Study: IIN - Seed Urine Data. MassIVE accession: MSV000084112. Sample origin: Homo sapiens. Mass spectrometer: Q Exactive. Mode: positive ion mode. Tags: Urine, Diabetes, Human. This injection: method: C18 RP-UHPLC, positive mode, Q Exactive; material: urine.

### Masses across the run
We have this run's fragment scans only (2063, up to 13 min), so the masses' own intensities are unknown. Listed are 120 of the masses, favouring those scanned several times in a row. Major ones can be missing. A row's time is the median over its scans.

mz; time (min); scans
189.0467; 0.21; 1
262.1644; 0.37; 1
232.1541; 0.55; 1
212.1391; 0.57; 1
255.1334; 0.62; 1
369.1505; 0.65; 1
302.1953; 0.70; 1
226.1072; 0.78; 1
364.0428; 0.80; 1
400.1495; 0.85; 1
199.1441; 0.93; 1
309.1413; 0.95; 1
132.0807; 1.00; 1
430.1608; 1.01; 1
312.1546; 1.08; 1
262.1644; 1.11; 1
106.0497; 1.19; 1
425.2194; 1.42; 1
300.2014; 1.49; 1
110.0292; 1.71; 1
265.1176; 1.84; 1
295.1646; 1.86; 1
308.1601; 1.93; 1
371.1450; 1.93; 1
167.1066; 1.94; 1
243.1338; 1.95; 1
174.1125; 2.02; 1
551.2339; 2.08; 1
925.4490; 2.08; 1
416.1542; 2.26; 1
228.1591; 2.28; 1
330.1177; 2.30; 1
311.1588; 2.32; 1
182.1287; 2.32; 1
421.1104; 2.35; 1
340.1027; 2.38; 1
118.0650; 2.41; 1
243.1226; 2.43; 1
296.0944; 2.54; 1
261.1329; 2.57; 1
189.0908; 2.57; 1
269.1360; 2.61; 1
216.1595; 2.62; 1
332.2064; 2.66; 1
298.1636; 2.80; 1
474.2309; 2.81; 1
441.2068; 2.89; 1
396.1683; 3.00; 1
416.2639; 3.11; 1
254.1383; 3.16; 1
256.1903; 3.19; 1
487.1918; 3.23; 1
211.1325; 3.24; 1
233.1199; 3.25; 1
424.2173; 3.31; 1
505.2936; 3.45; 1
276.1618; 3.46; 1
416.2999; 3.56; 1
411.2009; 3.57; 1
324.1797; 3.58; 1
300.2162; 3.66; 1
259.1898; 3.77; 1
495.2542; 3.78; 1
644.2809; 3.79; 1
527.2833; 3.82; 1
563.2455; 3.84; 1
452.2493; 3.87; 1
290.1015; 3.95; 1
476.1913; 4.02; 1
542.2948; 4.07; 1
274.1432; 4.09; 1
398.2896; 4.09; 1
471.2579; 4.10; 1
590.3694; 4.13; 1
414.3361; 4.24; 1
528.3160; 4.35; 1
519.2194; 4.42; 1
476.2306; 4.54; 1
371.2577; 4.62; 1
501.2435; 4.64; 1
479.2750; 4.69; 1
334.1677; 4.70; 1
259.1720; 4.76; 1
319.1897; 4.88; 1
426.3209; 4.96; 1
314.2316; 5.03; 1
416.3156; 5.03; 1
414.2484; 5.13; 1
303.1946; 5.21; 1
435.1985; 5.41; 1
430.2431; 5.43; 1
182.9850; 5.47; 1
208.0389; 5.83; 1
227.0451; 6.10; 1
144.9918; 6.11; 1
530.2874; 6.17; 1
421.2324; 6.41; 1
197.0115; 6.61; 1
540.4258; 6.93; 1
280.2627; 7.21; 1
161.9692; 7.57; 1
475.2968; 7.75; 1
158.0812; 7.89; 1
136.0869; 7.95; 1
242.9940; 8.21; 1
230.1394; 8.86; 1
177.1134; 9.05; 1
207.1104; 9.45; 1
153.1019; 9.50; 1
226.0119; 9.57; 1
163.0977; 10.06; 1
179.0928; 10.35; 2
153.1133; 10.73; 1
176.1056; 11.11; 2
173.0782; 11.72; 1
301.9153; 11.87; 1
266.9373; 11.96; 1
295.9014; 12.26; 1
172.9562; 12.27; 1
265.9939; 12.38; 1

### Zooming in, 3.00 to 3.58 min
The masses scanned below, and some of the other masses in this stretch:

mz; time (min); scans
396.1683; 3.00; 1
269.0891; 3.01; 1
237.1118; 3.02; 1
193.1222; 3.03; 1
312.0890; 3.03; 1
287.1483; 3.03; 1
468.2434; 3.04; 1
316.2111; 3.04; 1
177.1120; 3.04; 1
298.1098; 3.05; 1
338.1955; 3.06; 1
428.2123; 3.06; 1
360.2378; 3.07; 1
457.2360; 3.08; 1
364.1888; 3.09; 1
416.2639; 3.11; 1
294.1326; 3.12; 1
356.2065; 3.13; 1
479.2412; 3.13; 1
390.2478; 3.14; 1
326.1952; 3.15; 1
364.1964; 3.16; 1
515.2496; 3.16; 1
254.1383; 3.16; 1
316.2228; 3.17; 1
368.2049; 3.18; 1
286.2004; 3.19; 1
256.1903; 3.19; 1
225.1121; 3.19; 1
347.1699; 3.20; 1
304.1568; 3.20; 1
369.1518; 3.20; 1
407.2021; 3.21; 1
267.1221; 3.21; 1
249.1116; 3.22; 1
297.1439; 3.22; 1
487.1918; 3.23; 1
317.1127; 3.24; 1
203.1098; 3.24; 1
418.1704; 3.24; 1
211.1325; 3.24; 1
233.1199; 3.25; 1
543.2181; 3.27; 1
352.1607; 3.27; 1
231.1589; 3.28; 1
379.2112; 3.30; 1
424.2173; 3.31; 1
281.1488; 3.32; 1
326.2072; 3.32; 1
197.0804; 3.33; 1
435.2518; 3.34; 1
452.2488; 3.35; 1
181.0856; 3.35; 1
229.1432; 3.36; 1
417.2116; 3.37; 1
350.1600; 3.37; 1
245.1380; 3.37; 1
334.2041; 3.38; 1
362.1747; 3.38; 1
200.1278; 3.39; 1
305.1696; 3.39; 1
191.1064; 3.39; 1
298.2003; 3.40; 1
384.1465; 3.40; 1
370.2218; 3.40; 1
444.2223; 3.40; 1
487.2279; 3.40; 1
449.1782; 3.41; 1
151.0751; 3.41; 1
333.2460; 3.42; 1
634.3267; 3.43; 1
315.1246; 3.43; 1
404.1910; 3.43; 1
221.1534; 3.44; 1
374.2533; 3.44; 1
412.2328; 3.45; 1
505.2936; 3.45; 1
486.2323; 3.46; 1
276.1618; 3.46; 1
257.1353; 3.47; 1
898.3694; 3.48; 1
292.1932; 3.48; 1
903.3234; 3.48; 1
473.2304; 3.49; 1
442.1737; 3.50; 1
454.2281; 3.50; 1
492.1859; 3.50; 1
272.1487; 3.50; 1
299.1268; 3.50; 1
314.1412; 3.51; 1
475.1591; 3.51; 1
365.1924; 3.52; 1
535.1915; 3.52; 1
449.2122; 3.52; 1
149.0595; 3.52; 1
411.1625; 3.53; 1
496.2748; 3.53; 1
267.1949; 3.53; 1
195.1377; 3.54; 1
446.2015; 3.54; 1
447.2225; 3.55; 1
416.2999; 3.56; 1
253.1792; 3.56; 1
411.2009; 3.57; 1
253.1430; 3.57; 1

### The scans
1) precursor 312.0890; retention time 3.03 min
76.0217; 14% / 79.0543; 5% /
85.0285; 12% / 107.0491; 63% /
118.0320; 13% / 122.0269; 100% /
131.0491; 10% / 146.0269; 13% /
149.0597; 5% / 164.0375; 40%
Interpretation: Ranked ion formulas (unconfirmed): C14H18NO5S+, score 0.73. The first would be C14H17NO5S as [M+H]+. Assuming C14H18NO5S+: fragment formulas: 164.0375 C5H10NO3S+, 149.0597 C9H9O2+, 146.0269 C5H8NO2S+, 131.0491 C9H7O+, 122.0269 C3H8NO2S+, 118.0320 C4H8NOS+, 107.0491 C7H7O+, 85.0285 C4H5O2+, 79.0543 C6H7+, 76.0217 C2H6NS+.

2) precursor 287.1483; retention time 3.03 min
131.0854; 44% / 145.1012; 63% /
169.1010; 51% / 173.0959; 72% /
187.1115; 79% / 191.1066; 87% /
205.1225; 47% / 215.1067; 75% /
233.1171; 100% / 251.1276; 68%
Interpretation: The ion is C14H23O6+.
Assigned peaks: 251.1276 = C14H19O4+ (2 H2O lost) | 233.1171 = C14H17O3+ (3 H2O lost) | 215.1067 = C14H15O2+ | 205.1225 = C13H17O2+ | 191.1066 = C12H15O2+ | 187.1115 = C13H15O+ | 173.0959 = C12H13O+ | 169.1010 = C13H13+ | 145.1012 = C11H13+ | 131.0854 = C10H11+

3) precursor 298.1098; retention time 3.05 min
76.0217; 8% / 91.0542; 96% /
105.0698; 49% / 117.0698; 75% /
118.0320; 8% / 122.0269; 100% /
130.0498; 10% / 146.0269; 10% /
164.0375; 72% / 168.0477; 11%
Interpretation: Tentatively CC(=O)NC(CSC(CCO)c1ccccc1)C(=O)O or a related isomer (C14H19NO4S, [M+H]+). Class: Carboxylic acids and derivatives.
Assigned peaks: 168.0477 = C8H10NOS+ (C6H10O3 lost) | 164.0375 = C5H10NO3S+ (C9H10O lost) | 146.0269 = C5H8NO2S+ (C9H12O2 lost) | 130.0498 = C5H8NO3+ (C9H12OS lost) | 122.0269 = C3H8NO2S+ (C11H12O2 lost) | 118.0320 = C4H8NOS+ (C10H12O3 lost) | 117.0698 = C9H9+ (C5H11NO4S lost) | 105.0698 = C8H9+ (C6H11NO4S lost) | 91.0542 = C7H7+ | 76.0217 = C2H6NS+
Candidates for C14H19NO4S [M+H]+, with the chance of each: CC(=O)NC(CSC(CCO)c1ccccc1)C(=O)O: 0.39 | none of these: 0.61

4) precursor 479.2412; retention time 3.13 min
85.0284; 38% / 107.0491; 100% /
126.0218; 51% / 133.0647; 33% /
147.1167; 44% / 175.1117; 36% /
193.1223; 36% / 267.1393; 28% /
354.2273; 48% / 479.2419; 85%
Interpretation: By mass alone: 147.1167 C11H15+, 107.0491 C7H7O+, 85.0284 C4H5O2+.

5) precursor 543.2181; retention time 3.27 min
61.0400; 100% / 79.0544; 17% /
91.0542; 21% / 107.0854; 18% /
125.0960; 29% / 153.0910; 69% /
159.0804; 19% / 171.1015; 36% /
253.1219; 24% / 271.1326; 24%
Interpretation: Ranked ion formulas (unconfirmed): C24H35N2O12+, score 0.62. Assuming C24H35N2O12+: fragment formulas: 271.1326 C17H19O3+, 253.1219 C17H17O2+, 171.1015 C9H15O3+, 159.0804 C11H11O+, 153.0910 C9H13O2+, 125.0960 C8H13O+, 107.0854 C8H11+, 91.0542 C7H7+, 79.0544 C6H7+.

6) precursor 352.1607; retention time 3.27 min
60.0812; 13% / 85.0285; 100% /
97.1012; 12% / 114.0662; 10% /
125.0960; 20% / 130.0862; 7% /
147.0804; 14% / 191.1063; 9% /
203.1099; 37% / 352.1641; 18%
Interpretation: By mass alone: 130.0862 C6H12NO2+, 125.0960 C8H13O+, 114.0662 C4H8N3O+, 97.1012 C7H13+, 85.0285 C4H5O2+, 60.0812 C3H10N+. Ranked ion formulas (unconfirmed): C15H30NO4S2+, score 0.08.

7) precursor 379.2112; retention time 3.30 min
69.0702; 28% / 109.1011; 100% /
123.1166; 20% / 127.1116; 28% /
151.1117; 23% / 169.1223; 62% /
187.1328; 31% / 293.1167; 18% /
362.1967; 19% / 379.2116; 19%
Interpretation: Ion C21H31O6+, likely [M+H]+ of C21H30O6; structure open.
Assigned peaks: 379.2116 = precursor | 187.1328 = C10H19O3+ (C11H12O3 lost) | 169.1223 = C10H17O2+ | 151.1117 = C10H15O+ | 127.1116 = C8H15O+ | 123.1166 = C9H15+ | 109.1011 = C8H13+ | 69.0702 = C5H9+

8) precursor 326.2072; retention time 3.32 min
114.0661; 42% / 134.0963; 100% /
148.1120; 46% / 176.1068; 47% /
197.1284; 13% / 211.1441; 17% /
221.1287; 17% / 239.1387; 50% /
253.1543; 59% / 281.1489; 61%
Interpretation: Tentative composition C16H28N3O4+.
Assigned peaks: 281.1489 = C14H21N2O4+ (C2H7N lost) | 253.1543 = C13H21N2O3+ (C3H7NO lost) | 239.1387 = C12H19N2O3+ (C4H9NO lost) | 221.1287 = C12H17N2O2+ (C4H11NO2 lost) | 211.1441 = C11H19N2O2+ (C5H9NO2 lost) | 197.1284 = C10H17N2O2+ (C6H11NO2 lost) | 176.1068 = C11H14NO+ (C5H14N2O3 lost) | 148.1120 = C10H14N+ (C6H14N2O4 lost) | 134.0963 = C9H12N+ (C7H16N2O4 lost) | 114.0661 = C4H8N3O+

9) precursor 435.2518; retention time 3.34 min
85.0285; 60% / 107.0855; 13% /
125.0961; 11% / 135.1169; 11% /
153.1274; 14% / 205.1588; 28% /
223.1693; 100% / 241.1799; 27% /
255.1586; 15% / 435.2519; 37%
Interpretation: Ranked ion formulas (unconfirmed): C28H35O4+, score 0.69; C20H39N2O6S+, score 0.21. Assuming C28H35O4+: assigned product ions: 255.1586 C14H23O4+, 241.1799 C14H25O3+, 223.1693 C14H23O2+, 205.1588 C14H21O+, 153.1274 C10H17O+, 135.1169 C10H15+, 125.0961 C8H13O+, 107.0855 C8H11+, 85.0285 C4H5O2+.

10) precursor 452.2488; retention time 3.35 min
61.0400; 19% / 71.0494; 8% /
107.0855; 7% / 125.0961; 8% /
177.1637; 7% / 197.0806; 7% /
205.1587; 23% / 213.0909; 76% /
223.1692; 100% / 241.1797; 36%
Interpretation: Ion C20H38NO10+, likely [M+NH4]+ of C20H34O10; structure open.
Assigned peaks: 241.1797 = C14H25O3+ | 223.1692 = C14H23O2+ | 213.0909 = C14H13O2+ | 205.1587 = C14H21O+ | 197.0806 = C10H13O4+ | 177.1637 = C13H21+ | 125.0961 = C8H13O+ | 107.0855 = C8H11+ | 71.0494 = C4H7O+

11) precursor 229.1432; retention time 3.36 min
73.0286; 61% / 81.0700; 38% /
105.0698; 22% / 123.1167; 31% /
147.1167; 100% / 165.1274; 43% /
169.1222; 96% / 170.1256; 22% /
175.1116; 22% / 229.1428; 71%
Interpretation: Probably FA 12:2;O2, C12H20O4, as [M+H]+.
Assigned peaks: 229.1428 = precursor | 175.1116 = C12H15O+ (3 H2O lost) | 169.1222 = C10H17O2+ (C2H4O2 lost) | 165.1274 = C11H17O+ (CH2O2 + H2O lost) | 147.1167 = C11H15+ | 123.1167 = C9H15+ (C3H6O4 lost) | 105.0698 = C8H9+ | 81.0700 = C6H9+ (C6H12O4 lost) | 73.0286 = C3H5O2+ (C9H16O2 lost)

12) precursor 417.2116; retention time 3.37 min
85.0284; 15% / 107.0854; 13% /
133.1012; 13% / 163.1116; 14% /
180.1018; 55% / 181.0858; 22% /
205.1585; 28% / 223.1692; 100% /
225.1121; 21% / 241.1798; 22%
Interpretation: Ion C20H33O9+, likely [M+H]+ of C20H32O9; structure open.
Assigned peaks: 241.1798 = C14H25O3+ (C6H8O6 lost) | 225.1121 = C12H17O4+ (C8H16O5 lost) | 223.1692 = C14H23O2+ (C6H10O7 lost) | 205.1585 = C14H21O+ | 181.0858 = C10H13O3+ | 163.1116 = C11H15O+ | 133.1012 = C10H13+ | 107.0854 = C8H11+ | 85.0284 = C4H5O2+

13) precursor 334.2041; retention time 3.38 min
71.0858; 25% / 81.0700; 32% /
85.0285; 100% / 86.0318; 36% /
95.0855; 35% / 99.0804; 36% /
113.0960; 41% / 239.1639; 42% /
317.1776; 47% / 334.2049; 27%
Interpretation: Mass differences fit NH3 to 317.1776. Ranked ion formulas (unconfirmed): C16H32NO4S+, score 0.87. Assuming C16H32NO4S+: assigned product ions: 317.1776 C16H29O4S+, 239.1639 C14H23O3+, 113.0960 C7H13O+, 99.0804 C6H11O+, 95.0855 C7H11+, 85.0285 C4H5O2+, 81.0700 C6H9+, 71.0858 C5H11+.

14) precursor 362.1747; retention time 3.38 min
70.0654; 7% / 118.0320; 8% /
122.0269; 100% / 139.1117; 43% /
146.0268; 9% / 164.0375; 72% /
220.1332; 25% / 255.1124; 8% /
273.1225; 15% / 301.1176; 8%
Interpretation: By mass alone: 139.1117 C9H15O+, 70.0654 C4H8N+.

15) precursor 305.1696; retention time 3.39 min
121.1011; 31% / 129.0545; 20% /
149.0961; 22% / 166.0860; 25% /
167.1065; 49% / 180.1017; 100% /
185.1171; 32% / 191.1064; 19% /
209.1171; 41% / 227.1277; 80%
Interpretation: By mass alone: 149.0961 C10H13O+, 129.0545 C6H9O3+, 121.1011 C9H13+. Ranked ion formulas (unconfirmed): C13H25N2O6+, score 0.18.

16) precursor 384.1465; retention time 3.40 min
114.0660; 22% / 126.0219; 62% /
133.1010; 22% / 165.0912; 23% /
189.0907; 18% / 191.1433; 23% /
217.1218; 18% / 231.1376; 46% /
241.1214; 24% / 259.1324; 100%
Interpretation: Ranked ion formulas (unconfirmed): C21H23ClN3O2+, score 0.83; C18H26NO6S+, score 0.16. The first would be C21H22ClN3O2 as [M+H]+. Assuming C21H23ClN3O2+: assigned ions: 241.1214 C16H17O2+, 231.1376 C15H19O2+, 217.1218 C14H17O2+, 191.1433 C13H19O+, 189.0907 C12H13O2+, 165.0912 C10H13O2+, 133.1010 C10H13+, 114.0660 C4H8N3O+.

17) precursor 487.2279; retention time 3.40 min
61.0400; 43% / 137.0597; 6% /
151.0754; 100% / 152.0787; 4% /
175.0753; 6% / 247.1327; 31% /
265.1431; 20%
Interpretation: Tentative composition C22H35N2O10+. Another ion of the same compound would help confirm this.
Assigned peaks: 265.1431 = C15H21O4+ | 247.1327 = C15H19O3+ | 175.0753 = C11H11O2+ | 151.0754 = C9H11O2+ | 137.0597 = C8H9O2+

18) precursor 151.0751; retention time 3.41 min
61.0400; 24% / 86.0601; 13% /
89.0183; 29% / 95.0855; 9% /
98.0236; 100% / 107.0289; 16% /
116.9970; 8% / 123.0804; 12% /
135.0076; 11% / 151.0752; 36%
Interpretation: The ion is C9H11O2+. This scan alone may not settle the call. Some main peaks are unassigned, so the spectrum may be mixed.

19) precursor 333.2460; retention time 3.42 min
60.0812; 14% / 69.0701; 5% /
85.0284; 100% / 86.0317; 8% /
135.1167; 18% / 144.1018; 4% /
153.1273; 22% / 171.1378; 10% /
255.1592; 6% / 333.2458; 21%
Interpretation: By mass alone: 171.1378 C10H19O2+, 85.0284 C4H5O2+, 60.0812 C3H10N+.

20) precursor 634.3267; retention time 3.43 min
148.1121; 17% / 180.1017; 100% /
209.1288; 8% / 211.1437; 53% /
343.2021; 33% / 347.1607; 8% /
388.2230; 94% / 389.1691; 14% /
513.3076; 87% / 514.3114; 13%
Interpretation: By mass alone: 148.1121 C10H14N+.

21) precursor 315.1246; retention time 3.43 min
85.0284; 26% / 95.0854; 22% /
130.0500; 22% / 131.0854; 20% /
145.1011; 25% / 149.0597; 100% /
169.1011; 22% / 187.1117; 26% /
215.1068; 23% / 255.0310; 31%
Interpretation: By mass alone: 169.1011 C13H13+, 145.1011 C11H13+, 131.0854 C10H11+, 95.0854 C7H11+, 85.0284 C4H5O2+.

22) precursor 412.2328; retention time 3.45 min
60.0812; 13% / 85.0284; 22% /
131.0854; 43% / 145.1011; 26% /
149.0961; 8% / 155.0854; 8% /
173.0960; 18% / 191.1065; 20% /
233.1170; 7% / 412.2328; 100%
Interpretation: Ion C21H34NO7+, likely [M+H]+ of C21H33NO7; structure open.
Assigned peaks: 412.2328 = precursor | 233.1170 = C14H17O3+ (C7H17NO4 lost) | 191.1065 = C12H15O2+ | 173.0960 = C12H13O+ | 155.0854 = C12H11+ | 149.0961 = C10H13O+ | 145.1011 = C11H13+ | 131.0854 = C10H11+ | 85.0284 = C4H5O2+ | 60.0812 = C3H10N+

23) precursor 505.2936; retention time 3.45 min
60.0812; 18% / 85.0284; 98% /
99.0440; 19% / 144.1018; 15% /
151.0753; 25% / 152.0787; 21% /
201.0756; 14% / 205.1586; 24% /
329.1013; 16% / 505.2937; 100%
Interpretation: By mass alone: 144.1018 C7H14NO2+, 99.0440 C5H7O2+, 85.0284 C4H5O2+, 60.0812 C3H10N+. Ranked ion formulas (unconfirmed): C24H45N2O7S+, score 0.18.

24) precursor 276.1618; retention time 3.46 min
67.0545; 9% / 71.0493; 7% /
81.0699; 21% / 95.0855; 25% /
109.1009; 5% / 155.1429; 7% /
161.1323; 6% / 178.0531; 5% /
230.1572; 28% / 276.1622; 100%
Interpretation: Mass differences fit CH2O2 to 230.1572. Ranked ion formulas (unconfirmed): C13H26NO3S+, score 0.86. The first would be C13H25NO3S as [M+H]+. Assuming C13H26NO3S+: assigned ions: 230.1572 C12H24NOS+, 178.0531 C6H12NO3S+, 161.1323 C12H17+, 155.1429 C10H19O+, 109.1009 C8H13+, 95.0855 C7H11+, 81.0699 C6H9+, 71.0493 C4H7O+, 67.0545 C5H7+.

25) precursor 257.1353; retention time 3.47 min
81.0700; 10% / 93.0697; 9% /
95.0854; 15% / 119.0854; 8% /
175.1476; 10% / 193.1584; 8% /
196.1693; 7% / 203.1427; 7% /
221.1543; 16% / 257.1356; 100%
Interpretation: By mass alone: 119.0854 C9H11+, 95.0854 C7H11+, 93.0697 C7H9+, 81.0700 C6H9+.

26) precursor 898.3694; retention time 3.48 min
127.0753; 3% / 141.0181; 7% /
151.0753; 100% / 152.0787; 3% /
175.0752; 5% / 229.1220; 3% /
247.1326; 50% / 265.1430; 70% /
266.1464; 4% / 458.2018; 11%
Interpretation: Ion C42H60NO20+, likely [2M+NH4]+ of C21H28O10; structure open. Another ion of the same compound would help confirm this.
Assigned peaks: 458.2018 = C21H32NO10+ | 265.1430 = C15H21O4+ | 247.1326 = C15H19O3+ | 175.0752 = C11H11O2+ | 151.0753 = C9H11O2+ | 141.0181 = C6H5O4+

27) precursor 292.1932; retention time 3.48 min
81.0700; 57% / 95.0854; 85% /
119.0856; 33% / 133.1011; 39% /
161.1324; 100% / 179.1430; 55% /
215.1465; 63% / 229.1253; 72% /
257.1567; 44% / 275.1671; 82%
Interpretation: Mass differences fit NH3 to 275.1671, H2O + NH3 to 257.1567. Ranked ion formulas (unconfirmed): C14H30NO3S+, score 0.73. Assuming C14H30NO3S+: peaks explained: 275.1671 C14H27O3S+, 257.1567 C14H25O2S+, 229.1253 C12H21O2S+, 215.1465 C12H23OS+, 179.1430 C12H19O+, 161.1324 C12H17+, 133.1011 C10H13+, 119.0856 C9H11+, 95.0854 C7H11+, 81.0700 C6H9+.

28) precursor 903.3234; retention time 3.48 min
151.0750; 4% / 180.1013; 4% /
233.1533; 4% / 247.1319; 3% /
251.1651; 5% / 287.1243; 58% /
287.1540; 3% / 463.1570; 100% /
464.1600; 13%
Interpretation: Appears at about the same time as scan 26, and together they fit one molecule, C21H28O10, as [2M+NH4]+ there and [2M+Na]+ here. That would make the ion C42H56NaO20+.
Assigned peaks: 463.1570 = C21H28NaO10+ | 287.1243 = C15H20NaO4+ | 251.1651 = C15H23O3+ | 151.0750 = C9H11O2+

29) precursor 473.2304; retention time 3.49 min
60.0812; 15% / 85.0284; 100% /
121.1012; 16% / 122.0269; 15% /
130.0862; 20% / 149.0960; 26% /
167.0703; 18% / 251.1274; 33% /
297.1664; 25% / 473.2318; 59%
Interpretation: Tentative composition C22H37N2O7S+.
Assigned peaks: 473.2318 = precursor | 251.1274 = C14H19O4+ | 167.0703 = C9H11O3+ | 149.0960 = C10H13O+ | 130.0862 = C6H12NO2+ | 122.0269 = C3H8NO2S+ | 121.1012 = C9H13+ | 85.0284 = C4H5O2+ | 60.0812 = C3H10N+
Candidates for C22H36N2O7S [M+H]+, with the chance of each: CCC=CCC=CC(CC(=O)OC(CC(=O)[O-])C[N+](C)(C)C)SCC(NC(C)=O)C(=O)O (in silico): 0.13 | none of these: 0.87

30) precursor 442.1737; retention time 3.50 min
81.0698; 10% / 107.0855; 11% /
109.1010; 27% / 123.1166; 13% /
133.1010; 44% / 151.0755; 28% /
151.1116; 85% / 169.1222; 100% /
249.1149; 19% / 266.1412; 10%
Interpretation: By mass alone: 169.1222 C10H17O2+, 151.1116 C10H15O+, 151.0755 C9H11O2+, 133.1010 C10H13+, 123.1166 C9H15+, 109.1010 C8H13+, 107.0855 C8H11+, 81.0698 C6H9+. Ranked ion formulas (unconfirmed): C19H29N3O7P+, score 0.21.

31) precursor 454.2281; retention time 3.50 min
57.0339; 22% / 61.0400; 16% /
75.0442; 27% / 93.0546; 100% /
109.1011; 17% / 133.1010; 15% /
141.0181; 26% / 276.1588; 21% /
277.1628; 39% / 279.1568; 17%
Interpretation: By mass alone: 133.1010 C10H13+, 109.1011 C8H13+, 93.0546 C3H9O3+, 75.0442 C3H7O2+, 57.0339 C3H5O+.

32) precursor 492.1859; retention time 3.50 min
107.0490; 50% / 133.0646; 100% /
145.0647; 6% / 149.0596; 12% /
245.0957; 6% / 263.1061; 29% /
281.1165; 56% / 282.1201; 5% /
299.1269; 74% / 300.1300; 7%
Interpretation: Tentatively Enterolactone 3''-glucuronide, O=C1OCC(Cc2cccc(OC3OC(C(=O)O)C(O)C(O)C3O)c2)C1Cc1cccc(O)c1 or a related isomer (C24H26O10, [M+NH4]+).
Assigned peaks: 299.1269 = C18H19O4+ (C6H11NO6 lost) | 281.1165 = C18H17O3+ | 263.1061 = C18H15O2+ | 245.0957 = C18H13O+ | 149.0596 = C9H9O2+ | 145.0647 = C10H9O+ | 133.0646 = C9H9O+ | 107.0490 = C7H7O+
Candidates for C24H26O10 [M+NH4]+, with the chance of each: Enterolactone 3''-glucuronide, O=C1OCC(Cc2cccc(OC3OC(C(=O)O)C(O)C(O)C3O)c2)C1Cc1cccc(O)c1: 0.26 | Enterolactone 3'-glucuronide, O=C1OCC(Cc2cccc(O)c2)C1Cc1cccc(OC2OC(C(=O)O)C(O)C(O)C2O)c1: 0.24 | none of these: 0.50

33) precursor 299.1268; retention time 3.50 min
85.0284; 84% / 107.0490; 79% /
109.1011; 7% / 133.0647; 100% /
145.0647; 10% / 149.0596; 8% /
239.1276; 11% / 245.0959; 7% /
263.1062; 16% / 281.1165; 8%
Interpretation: C18H18O4, [M+H]+: Enterolactone or an isomer (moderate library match). O=C1OCC(Cc2cccc(O)c2)C1Cc1cccc(O)c1.
Assigned peaks: 281.1165 = C18H17O3+ (H2O lost) | 263.1062 = C18H15O2+ (2 H2O lost) | 245.0959 = C18H13O+ (3 H2O lost) | 149.0596 = C9H9O2+ (C9H10O2 lost) | 145.0647 = C10H9O+ (C8H10O3 lost) | 133.0647 = C9H9O+ (C9H10O3 lost) | 107.0490 = C7H7O+ (C11H12O3 lost)

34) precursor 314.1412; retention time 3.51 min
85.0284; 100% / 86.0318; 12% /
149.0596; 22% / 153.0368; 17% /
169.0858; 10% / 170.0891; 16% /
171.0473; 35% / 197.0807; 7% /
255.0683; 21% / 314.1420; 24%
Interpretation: Tentative composition C15H24NO4S+. This scan alone may not settle the call.
Assigned peaks: 314.1420 = precursor | 255.0683 = C12H15O4S+ (C3H9N lost) | 197.0807 = C10H13O4+ (C5H11NS lost) | 171.0473 = C8H11O2S+ (C7H13NO2 lost) | 169.0858 = C9H13O3+ (C6H11NOS lost) | 153.0368 = C8H9OS+ (C7H15NO3 lost) | 149.0596 = C9H9O2+ (C6H15NO2S lost) | 85.0284 = C4H5O2+

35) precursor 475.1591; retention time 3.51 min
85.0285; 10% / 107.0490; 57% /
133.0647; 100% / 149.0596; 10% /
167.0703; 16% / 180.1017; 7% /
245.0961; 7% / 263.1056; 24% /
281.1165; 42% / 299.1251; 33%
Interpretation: Appears at about the same time as scan 32, and the two masses fit one molecule, C24H26O10, as [M+NH4]+ there and [M+H]+ here. That would make the ion C24H27O10+.
Assigned peaks: 281.1165 = C18H17O3+ (C6H10O7 lost) | 263.1056 = C18H15O2+ | 245.0961 = C18H13O+ | 167.0703 = C9H11O3+ | 149.0596 = C9H9O2+ | 133.0647 = C9H9O+ | 107.0490 = C7H7O+ | 85.0285 = C4H5O2+
Candidates for C24H26O10 [M+H]+, with the chance of each: Enterolactone 3''-glucuronide, O=C1OCC(Cc2cccc(OC3OC(C(=O)O)C(O)C(O)C3O)c2)C1Cc1cccc(O)c1: 0.13 | Enterolactone 3'-glucuronide, O=C1OCC(Cc2cccc(O)c2)C1Cc1cccc(OC2OC(C(=O)O)C(O)C(O)C2O)c1: 0.10 | none of these: 0.77

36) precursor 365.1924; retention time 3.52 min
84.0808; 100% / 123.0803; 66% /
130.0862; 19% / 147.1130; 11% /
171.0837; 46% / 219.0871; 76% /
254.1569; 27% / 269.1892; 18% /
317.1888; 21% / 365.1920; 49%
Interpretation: Tentative composition C16H33N2O3S2+.
Assigned peaks: 365.1920 = precursor | 317.1888 = C15H29N2O3S+ (CH4S lost) | 254.1569 = C14H24NOS+ | 219.0871 = C10H19OS2+ (C6H14N2O2 lost) | 171.0837 = C9H15OS+ (C7H18N2O2S lost) | 147.1130 = C6H15N2O2+ | 130.0862 = C6H12NO2+ | 123.0803 = C8H11O+ | 84.0808 = C5H10N+
Candidates for C16H32N2O3S2 [M+H]+, with the chance of each: CSCCC(CCCCC(=O)NCCCCC(N)C(=O)O)SC (in silico): 0.12 | none of these: 0.88

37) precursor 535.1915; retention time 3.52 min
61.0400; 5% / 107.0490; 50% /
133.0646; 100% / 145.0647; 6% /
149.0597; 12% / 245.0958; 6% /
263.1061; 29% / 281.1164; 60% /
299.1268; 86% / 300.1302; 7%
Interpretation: [2M+H]+ of C13H17NO3S; best candidate, uncertain: N-phenylacetyl-methionine, CSCCC(NC(=O)Cc1ccccc1)C(=O)O. Another ion of the same compound would help confirm this.
Assigned peaks: 149.0597 = C9H9O2+ | 145.0647 = C10H9O+ | 133.0646 = C9H9O+ | 107.0490 = C7H7O+

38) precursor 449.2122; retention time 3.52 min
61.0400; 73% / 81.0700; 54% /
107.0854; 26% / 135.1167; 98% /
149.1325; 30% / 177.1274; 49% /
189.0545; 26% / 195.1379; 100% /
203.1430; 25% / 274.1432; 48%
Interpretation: Tentative composition C19H33N2O10+. Another ion of the same compound would help confirm this.
Assigned peaks: 274.1432 = C16H20NO3+ | 203.1430 = C14H19O+ | 195.1379 = C12H19O2+ | 189.0545 = C11H9O3+ | 177.1274 = C12H17O+ | 149.1325 = C11H17+ | 135.1167 = C10H15+ | 107.0854 = C8H11+ | 81.0700 = C6H9+

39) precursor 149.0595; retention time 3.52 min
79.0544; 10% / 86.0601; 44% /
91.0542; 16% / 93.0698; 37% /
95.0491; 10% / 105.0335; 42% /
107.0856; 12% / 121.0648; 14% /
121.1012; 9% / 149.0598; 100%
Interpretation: The ion is C9H9O2+.
Assigned peaks: 149.0598 = precursor | 121.0648 = C8H9O+ (CO lost) | 105.0335 = C7H5O+ (C2H4O lost) | 95.0491 = C6H7O+ (C3H2O lost) | 93.0698 = C7H9+ (C2O2 lost) | 91.0542 = C7H7+ (C2H2O2 lost) | 79.0544 = C6H7+ (C3H2O2 lost)

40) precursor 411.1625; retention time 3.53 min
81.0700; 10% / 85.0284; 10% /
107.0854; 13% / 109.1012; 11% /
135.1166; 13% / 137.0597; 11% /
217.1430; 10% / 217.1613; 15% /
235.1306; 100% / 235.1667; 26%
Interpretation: Ion C18H28NaO9+, likely [M+Na]+ of C18H28O9; structure open.
Assigned peaks: 235.1667 = C13H24NaO2+ (C5H4O7 lost) | 235.1306 = C12H20NaO3+ (C6H8O6 lost) | 217.1430 = C11H21O4+ (C7H7NaO5 lost) | 137.0597 = C8H9O2+ | 135.1166 = C10H15+ | 109.1012 = C8H13+ | 107.0854 = C8H11+ | 85.0284 = C4H5O2+ | 81.0700 = C6H9+

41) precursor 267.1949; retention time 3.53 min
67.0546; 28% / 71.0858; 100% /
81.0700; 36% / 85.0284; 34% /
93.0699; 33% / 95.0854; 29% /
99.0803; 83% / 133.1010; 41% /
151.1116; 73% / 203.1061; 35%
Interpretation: By mass alone: 151.1116 C10H15O+, 133.1010 C10H13+, 99.0803 C6H11O+, 95.0854 C7H11+, 93.0699 C7H9+, 85.0284 C4H5O2+, 81.0700 C6H9+, 71.0858 C5H11+, 67.0546 C5H7+.

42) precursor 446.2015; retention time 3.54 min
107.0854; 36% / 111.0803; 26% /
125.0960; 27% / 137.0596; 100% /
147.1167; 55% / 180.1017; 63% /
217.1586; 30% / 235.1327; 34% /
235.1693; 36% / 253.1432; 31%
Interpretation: Tentative composition C20H32NO10+.
Assigned peaks: 253.1432 = C14H21O4+ (C6H11NO6 lost) | 235.1693 = C15H23O2+ | 235.1327 = C14H19O3+ | 217.1586 = C15H21O+ | 180.1017 = C10H14NO2+ | 147.1167 = C11H15+ | 137.0596 = C8H9O2+ | 125.0960 = C8H13O+ | 111.0803 = C7H11O+ | 107.0854 = C8H11+

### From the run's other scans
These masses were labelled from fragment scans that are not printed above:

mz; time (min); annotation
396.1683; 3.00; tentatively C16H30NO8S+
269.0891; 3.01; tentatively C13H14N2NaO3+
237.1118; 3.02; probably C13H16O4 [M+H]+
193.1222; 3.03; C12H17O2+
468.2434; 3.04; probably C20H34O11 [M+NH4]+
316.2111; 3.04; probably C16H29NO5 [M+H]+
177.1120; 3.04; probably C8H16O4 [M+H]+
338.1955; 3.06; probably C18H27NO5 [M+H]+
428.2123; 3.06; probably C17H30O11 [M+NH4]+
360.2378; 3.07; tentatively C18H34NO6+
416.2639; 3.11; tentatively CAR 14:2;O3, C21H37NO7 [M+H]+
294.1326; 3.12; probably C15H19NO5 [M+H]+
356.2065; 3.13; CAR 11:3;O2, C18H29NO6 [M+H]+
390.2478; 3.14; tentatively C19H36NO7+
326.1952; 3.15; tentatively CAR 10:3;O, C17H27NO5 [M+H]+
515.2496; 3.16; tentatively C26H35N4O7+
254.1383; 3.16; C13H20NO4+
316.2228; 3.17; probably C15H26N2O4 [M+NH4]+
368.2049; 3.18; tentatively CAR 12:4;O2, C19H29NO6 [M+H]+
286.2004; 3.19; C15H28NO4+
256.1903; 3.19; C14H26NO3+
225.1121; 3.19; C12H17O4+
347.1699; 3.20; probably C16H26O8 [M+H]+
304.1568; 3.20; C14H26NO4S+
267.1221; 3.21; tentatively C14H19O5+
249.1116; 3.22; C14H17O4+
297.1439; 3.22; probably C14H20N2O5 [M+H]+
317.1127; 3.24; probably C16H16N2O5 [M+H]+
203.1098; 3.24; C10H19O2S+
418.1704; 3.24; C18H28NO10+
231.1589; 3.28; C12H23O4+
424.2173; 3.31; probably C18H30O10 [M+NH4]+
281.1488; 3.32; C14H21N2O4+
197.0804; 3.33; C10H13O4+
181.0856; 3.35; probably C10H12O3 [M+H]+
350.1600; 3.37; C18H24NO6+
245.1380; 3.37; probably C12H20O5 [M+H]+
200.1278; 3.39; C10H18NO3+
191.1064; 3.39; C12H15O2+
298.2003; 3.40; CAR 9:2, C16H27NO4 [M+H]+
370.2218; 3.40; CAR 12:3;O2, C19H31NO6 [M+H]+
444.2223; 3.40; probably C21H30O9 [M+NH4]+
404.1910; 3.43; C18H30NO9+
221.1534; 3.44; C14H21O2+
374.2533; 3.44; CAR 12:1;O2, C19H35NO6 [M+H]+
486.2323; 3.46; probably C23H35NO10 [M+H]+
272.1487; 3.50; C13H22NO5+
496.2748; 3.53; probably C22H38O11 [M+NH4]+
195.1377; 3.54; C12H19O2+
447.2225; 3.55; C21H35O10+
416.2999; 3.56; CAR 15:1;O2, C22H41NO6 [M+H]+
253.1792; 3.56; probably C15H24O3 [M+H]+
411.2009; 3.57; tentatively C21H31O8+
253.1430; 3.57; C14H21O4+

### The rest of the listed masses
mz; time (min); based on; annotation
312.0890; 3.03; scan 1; unknown
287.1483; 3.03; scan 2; C14H23O6+
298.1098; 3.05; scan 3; tentatively CC(=O)NC(CSC(CCO)c1ccccc1)C(=O)O or an isomer, C14H19NO4S [M+H]+
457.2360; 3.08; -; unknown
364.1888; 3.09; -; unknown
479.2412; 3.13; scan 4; unknown
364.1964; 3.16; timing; probably [M+NH4]+ of the molecule that gives 347.1699 (C16H26O8)
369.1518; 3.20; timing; probably [M+Na]+ of the molecule that gives 347.1699 (C16H26O8)
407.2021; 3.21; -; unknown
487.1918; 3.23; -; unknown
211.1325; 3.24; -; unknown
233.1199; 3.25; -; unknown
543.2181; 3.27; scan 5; unknown
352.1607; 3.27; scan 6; unknown
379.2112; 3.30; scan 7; probably C21H30O6 [M+H]+
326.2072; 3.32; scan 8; tentatively C16H28N3O4+
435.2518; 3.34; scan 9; unknown
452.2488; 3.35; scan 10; probably C20H34O10 [M+NH4]+
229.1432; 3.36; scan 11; likely FA 12:2;O2, C12H20O4 [M+H]+
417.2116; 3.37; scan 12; probably C20H32O9 [M+H]+
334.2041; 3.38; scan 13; unknown
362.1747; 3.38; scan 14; unknown
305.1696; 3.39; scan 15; unknown
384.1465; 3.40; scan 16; unknown
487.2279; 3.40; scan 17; tentatively C22H35N2O10+
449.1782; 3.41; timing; probably [M+Na]+ of the molecule that gives 444.2223 (C21H30O9)
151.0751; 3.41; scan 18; probably C9H11O2+ (the spectrum may be mixed)
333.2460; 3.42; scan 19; unknown
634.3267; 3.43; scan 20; unknown
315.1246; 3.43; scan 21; unknown
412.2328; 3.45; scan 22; probably C21H33NO7 [M+H]+
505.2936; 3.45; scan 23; unknown
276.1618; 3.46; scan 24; unknown
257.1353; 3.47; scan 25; unknown
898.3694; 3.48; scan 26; probably C21H28O10 [2M+NH4]+
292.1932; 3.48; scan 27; unknown
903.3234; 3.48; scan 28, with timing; probably [2M+Na]+ of the molecule that gives 898.3694 (C21H28O10)
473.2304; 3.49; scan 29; tentatively C22H37N2O7S+
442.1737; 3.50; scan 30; unknown
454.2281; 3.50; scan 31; unknown
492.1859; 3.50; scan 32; tentatively Enterolactone 3''-glucuronide or an isomer, C24H26O10 [M+NH4]+
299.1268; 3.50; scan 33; tentatively Enterolactone or an isomer, C18H18O4 [M+H]+
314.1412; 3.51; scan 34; tentatively C15H24NO4S+
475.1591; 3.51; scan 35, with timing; probably [M+H]+ of the molecule that gives 492.1859 (tentatively Enterolactone 3''-glucuronide or an isomer)
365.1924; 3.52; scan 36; tentatively C16H33N2O3S2+
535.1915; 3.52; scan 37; tentatively N-phenylacetyl-methionine, C13H17NO3S [2M+H]+
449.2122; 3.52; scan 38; tentatively C19H33N2O10+
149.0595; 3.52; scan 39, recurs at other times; C9H9O2+ (perhaps background, or a peak's tail)
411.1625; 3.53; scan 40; probably C18H28O9 [M+Na]+
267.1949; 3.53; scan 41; unknown
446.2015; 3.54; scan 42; tentatively C20H32NO10+

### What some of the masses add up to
- At 3.20 min, 3 masses probably come from one molecule, C16H26O8: 347.1699 [M+H]+, 369.1518 [M+Na]+ and 364.1964 [M+NH4]+.
- At 3.40 min, 2 masses probably come from one molecule, C21H30O9: 444.2223 [M+NH4]+ and 449.1782 [M+Na]+.
- At 3.48 min, 2 masses probably come from one molecule, C21H28O10: 898.3694 [2M+NH4]+ and 903.3234 [2M+Na]+.
- At 3.50 min, 2 masses probably come from one molecule, tentatively Enterolactone 3''-glucuronide or an isomer (C24H26O10): 492.1859 [M+NH4]+ and 475.1591 [M+H]+.